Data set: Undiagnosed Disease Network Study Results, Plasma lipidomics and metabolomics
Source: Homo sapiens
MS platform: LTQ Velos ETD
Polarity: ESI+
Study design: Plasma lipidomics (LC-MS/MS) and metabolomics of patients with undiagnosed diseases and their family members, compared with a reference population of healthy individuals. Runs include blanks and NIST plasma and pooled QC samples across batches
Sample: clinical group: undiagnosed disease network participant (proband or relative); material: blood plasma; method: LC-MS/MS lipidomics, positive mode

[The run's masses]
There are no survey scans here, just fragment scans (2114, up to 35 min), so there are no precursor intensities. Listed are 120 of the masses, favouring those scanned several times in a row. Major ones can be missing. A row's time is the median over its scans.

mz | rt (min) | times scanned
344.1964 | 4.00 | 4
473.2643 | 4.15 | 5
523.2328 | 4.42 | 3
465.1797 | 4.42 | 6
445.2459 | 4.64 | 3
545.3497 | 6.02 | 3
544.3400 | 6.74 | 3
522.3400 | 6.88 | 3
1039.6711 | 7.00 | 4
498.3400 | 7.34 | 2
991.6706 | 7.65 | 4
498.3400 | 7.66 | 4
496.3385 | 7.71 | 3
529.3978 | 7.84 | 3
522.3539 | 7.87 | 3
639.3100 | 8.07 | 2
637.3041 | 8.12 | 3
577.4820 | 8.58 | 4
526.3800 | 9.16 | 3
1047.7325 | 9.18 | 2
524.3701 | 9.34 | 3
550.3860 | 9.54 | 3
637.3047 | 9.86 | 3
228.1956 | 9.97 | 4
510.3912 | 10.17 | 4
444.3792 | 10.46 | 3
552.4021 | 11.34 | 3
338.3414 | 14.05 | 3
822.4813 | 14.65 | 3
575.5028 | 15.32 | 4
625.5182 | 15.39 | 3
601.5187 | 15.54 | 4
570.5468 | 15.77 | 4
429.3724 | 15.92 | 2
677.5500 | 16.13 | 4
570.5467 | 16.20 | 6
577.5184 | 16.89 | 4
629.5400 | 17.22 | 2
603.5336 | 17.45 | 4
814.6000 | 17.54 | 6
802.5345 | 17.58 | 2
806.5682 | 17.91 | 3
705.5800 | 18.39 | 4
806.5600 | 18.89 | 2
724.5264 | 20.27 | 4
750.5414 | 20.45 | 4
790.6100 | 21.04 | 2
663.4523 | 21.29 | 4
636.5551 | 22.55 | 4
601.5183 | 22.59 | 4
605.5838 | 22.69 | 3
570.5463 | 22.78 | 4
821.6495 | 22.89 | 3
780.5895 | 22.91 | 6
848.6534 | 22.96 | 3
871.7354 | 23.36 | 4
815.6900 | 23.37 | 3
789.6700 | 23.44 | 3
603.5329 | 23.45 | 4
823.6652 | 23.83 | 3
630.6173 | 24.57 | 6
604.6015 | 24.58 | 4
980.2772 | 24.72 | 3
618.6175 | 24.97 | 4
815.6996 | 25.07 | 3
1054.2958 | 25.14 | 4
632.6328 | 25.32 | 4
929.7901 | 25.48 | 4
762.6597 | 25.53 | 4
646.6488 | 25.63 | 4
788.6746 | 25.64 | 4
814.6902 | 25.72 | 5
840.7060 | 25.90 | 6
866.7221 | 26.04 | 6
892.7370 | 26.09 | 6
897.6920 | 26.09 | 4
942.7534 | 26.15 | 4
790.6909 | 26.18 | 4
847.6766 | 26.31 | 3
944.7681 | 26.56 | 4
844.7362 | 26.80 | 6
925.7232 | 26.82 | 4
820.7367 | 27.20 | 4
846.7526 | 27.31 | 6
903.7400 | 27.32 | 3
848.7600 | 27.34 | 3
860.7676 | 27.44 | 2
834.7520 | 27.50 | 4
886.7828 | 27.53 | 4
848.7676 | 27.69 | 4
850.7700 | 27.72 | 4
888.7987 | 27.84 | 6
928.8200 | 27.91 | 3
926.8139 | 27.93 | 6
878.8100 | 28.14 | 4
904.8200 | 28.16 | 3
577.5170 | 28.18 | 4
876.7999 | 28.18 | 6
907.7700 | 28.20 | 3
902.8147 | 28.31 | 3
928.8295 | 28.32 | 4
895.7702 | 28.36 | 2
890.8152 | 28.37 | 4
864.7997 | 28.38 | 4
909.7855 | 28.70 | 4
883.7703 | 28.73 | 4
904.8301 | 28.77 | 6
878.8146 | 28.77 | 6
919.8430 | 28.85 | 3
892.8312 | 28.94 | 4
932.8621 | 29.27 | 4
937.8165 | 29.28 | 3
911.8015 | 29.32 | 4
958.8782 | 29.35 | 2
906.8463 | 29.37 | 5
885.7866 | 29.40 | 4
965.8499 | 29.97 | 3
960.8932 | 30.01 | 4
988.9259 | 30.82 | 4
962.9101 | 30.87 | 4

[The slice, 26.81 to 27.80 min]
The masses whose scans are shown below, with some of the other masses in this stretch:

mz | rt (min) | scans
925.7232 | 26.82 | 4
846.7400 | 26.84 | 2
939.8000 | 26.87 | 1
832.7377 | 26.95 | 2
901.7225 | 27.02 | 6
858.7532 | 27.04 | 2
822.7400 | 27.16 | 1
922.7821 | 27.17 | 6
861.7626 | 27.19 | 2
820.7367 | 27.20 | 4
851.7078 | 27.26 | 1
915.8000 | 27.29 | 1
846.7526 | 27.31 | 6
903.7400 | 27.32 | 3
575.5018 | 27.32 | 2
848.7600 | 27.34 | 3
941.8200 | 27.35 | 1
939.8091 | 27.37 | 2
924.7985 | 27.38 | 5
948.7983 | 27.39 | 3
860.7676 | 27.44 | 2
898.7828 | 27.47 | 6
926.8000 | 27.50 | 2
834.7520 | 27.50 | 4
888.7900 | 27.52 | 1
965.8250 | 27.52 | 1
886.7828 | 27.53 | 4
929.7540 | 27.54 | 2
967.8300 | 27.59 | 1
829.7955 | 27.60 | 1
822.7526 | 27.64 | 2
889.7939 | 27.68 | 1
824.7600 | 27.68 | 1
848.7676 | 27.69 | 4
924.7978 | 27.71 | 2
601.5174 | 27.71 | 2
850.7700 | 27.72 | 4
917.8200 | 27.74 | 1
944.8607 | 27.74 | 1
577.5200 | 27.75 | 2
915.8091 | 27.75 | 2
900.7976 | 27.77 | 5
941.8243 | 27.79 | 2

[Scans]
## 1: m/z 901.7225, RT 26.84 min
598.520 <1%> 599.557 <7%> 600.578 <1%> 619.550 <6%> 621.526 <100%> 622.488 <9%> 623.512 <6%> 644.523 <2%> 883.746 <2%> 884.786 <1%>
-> Best ion formula, uncertain: C57H98NaO6+.
Peak assignments:
- 599.557 C44H71+
- 621.526 C42H69O3+

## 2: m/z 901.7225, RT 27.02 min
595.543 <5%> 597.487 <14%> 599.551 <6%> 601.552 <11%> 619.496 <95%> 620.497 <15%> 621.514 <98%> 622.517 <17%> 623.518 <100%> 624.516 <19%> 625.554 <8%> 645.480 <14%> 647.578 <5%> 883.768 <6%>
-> Likely formula C57H98O6 ([M+Na]+, ion C57H98NaO6+). A better scan would help confirm this.
Peak assignments:
- 601.552 C38H74NaO3+
- 619.496 C38H67O6+
- 623.518 C43H68NaO+
- 647.578 C45H75O2+

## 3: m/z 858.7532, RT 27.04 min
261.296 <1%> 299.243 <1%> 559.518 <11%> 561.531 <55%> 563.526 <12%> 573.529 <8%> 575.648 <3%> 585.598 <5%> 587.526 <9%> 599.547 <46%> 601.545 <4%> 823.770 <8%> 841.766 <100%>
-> Best ion formula, uncertain: C54H100NO6+.

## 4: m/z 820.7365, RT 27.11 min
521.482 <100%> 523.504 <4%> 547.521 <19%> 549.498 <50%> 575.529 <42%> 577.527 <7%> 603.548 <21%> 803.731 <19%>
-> Best ion formula, uncertain: C51H98NO6+.
Peak assignments:
- 575.529 C37H69NO3+•

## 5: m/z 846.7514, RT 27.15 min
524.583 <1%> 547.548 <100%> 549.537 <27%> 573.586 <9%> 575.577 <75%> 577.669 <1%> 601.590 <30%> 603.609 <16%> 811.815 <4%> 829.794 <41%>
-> Best ion formula, uncertain: C53H100NO6+. A better scan would help confirm this.

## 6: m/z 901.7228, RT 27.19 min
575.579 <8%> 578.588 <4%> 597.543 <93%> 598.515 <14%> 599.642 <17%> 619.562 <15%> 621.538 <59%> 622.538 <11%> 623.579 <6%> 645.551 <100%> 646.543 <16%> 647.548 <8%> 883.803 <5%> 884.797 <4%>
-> Ion formula C57H98NaO6+; adduct and structure open. Class: Glycerolipids. A better scan would help confirm this.
Peak assignments:
- 597.543 C37H73O5+
- 619.562 C38H76NaO4+
- 623.579 C43H75O2+

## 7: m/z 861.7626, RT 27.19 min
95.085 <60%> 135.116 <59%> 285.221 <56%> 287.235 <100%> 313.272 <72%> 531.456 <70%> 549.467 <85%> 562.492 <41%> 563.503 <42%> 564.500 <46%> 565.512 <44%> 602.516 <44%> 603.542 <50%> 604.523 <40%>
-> Best ion formula, uncertain: C53H101N2O6+. Another ion of the same compound would help confirm this.

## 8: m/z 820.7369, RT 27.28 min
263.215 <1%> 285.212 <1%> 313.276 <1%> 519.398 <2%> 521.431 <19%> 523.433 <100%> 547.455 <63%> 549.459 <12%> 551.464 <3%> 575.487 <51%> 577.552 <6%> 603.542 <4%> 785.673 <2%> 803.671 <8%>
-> Ion formula C51H98NO6+; adduct and structure open. A better scan would help confirm this.

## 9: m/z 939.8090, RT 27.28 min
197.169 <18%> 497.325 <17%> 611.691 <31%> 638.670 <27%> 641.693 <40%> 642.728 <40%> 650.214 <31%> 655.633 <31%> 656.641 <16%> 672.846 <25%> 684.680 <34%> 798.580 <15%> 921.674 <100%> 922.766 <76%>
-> Best ion formula, uncertain: C59H107N2O6+. Another ion of the same compound would help confirm this.

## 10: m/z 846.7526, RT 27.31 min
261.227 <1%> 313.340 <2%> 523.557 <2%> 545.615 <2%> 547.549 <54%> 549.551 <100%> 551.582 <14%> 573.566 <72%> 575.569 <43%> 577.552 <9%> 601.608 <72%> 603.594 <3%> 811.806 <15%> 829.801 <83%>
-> Best ion formula, uncertain: C53H100NO6+. A better scan would help confirm this.

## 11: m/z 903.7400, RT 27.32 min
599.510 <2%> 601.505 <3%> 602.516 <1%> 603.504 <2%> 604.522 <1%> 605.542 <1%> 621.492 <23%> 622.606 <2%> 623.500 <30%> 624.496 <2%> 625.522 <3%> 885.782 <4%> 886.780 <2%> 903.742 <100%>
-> Likely formula C57H100O6 ([M+Na]+, ion C57H100NaO6+). A better scan would help confirm this.

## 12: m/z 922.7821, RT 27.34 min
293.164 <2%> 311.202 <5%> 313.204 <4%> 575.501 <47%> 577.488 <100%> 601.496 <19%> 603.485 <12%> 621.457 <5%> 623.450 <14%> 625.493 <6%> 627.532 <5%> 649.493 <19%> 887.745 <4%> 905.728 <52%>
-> Ion formula C59H104NO6+; adduct and structure open. A better scan would help confirm this.
Peak assignments:
- 575.501 C37H67O4+
- 577.488 C39H63NO2+•
- 603.485 C37H65NO5+•
- 627.532 C41H71O4+

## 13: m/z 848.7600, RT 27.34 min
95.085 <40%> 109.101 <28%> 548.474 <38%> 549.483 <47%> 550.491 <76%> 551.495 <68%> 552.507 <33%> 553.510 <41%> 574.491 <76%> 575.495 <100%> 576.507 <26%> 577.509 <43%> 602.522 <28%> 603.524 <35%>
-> Ion formula C53H100NO6+; adduct and structure open. What was isolated is the M+2 isotope of that ion.

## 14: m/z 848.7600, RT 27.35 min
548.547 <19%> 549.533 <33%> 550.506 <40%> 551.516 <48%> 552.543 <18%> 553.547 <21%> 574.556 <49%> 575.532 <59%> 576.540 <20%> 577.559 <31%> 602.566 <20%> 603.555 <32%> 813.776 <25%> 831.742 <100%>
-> Best ion formula, uncertain: C53H100NO6+. What was isolated is the M+2 isotope of that ion.

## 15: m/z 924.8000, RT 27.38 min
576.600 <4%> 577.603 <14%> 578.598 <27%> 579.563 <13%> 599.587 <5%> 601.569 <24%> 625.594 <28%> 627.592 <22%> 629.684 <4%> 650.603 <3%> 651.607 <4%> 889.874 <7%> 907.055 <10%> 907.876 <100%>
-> Best ion formula, uncertain: C59H106NO6+.

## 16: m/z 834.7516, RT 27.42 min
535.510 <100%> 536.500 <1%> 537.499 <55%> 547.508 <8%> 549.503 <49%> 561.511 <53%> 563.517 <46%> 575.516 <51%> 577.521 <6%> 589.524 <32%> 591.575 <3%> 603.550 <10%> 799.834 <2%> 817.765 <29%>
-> Ion formula C52H100NO6+; adduct and structure open. A better scan would help confirm this.

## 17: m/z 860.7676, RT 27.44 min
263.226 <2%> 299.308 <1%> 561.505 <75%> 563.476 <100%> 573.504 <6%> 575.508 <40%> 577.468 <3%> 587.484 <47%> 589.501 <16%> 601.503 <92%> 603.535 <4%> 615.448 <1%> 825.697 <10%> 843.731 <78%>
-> Ion formula C54H102NO6+; adduct and structure open. A better scan would help confirm this.

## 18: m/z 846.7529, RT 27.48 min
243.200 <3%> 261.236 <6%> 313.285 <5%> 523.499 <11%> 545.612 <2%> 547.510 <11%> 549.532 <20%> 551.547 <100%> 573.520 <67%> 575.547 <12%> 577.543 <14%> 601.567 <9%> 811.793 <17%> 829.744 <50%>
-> Best ion formula, uncertain: C53H100NO6+.

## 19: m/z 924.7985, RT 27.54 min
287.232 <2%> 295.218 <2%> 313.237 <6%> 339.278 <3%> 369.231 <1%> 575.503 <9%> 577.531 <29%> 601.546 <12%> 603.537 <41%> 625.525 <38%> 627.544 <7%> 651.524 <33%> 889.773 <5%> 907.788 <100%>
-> Ion formula C59H106NO6+; adduct and structure open.
Peak assignments:
- 313.237 C18H33O4+
- 575.503 C37H67O4+
- 577.531 C41H69O+
- 603.537 C42H69NO+•
- 651.524 C42H69NO4+•

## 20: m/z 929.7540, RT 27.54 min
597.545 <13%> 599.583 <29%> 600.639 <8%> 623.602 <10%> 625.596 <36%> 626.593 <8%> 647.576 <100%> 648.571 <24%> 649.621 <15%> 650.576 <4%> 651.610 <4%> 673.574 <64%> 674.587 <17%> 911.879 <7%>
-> Likely formula C59H102O6 ([M+Na]+, ion C59H102NaO6+). A better scan would help confirm this.
Peak assignments:
- 597.545 C37H73O5+
- 648.571 C41H76O5+•

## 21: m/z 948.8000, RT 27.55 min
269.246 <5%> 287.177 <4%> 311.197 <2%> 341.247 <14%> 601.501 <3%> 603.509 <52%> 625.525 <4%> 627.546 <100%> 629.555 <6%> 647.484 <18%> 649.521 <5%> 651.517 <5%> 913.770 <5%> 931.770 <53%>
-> Ion formula C61H106NO6+; adduct and structure open.

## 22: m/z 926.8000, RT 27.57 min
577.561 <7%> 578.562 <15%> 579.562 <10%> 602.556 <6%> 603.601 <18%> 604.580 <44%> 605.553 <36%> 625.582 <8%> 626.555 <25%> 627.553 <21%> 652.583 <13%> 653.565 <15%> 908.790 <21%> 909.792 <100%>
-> Best ion formula, uncertain: C55H108NO9+.

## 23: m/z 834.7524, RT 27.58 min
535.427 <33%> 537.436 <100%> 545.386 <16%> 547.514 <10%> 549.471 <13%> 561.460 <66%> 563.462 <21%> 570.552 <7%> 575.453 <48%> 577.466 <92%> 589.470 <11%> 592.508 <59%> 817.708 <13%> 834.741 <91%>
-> Best ion formula, uncertain: C52H100NO6+.

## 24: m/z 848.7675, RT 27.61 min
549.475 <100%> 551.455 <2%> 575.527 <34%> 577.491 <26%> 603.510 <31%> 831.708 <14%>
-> Best ion formula, uncertain: C53H102NO6+.
Peak assignments:
- 549.475 C34H63NO4+•

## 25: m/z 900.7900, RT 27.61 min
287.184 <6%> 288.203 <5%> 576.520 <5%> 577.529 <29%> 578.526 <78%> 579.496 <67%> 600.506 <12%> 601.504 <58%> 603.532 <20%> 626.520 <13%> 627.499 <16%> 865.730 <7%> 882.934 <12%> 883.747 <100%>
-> Best ion formula, uncertain: C57H104NO6+. What was isolated is the M+2 isotope of that ion.

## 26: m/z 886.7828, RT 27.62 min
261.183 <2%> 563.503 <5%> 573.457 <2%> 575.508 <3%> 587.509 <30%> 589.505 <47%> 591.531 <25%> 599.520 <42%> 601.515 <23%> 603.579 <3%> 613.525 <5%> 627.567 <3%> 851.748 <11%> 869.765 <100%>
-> Ion formula C56H104NO6+; adduct and structure open.

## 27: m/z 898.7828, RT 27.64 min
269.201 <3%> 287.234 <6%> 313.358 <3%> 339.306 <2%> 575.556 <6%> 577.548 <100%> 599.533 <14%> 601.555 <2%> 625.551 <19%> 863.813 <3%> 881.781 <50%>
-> Ion formula C57H104NO6+; adduct and structure open. A better scan would help confirm this.

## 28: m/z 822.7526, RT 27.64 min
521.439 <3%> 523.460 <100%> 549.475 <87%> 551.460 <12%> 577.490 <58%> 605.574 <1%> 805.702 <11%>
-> Best ion formula, uncertain: C51H100NO6+.
Peak assignments:
- 549.475 C34H63NO4+•

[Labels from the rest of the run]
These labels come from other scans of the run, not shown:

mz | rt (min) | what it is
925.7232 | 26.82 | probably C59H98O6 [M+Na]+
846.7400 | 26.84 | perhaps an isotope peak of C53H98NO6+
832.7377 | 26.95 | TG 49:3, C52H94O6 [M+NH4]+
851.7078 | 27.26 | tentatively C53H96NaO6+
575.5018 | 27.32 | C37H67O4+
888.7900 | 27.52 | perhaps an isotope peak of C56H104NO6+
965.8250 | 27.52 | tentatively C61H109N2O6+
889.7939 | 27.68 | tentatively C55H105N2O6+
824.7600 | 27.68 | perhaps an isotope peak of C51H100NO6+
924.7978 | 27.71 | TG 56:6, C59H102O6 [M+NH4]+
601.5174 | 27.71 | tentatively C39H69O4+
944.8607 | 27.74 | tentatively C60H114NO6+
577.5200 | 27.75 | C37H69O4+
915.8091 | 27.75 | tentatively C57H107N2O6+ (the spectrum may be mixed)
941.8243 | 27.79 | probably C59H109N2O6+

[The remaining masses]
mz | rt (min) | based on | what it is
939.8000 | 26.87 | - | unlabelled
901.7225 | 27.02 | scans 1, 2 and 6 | probably C57H98O6 [M+Na]+
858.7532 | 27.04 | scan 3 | tentatively C54H100NO6+
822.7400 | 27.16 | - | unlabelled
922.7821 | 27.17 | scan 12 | probably C59H104NO6+
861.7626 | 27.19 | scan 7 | tentatively C53H101N2O6+
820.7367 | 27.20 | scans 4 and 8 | tentatively C51H98NO6+
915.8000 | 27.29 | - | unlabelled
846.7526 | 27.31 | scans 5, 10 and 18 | tentatively C53H100NO6+
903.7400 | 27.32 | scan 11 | probably C57H100O6 [M+Na]+
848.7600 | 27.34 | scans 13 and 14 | perhaps an isotope peak of C53H100NO6+
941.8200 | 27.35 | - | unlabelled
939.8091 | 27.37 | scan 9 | tentatively C59H107N2O6+
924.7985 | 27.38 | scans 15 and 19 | tentatively C59H106NO6+
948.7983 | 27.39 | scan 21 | probably C61H106NO6+
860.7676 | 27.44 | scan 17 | probably C54H102NO6+
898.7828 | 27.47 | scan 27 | probably C57H104NO6+
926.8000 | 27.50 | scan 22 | tentatively C55H108NO9+
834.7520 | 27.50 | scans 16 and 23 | probably C52H100NO6+
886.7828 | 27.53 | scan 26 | probably C56H104NO6+
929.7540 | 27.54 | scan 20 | probably C59H102O6 [M+Na]+
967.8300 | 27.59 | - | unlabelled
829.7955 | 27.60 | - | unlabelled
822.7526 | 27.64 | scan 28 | tentatively C51H100NO6+
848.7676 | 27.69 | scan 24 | tentatively C53H102NO6+
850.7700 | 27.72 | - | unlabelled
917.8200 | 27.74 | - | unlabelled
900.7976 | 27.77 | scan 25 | perhaps an isotope peak of C57H104NO6+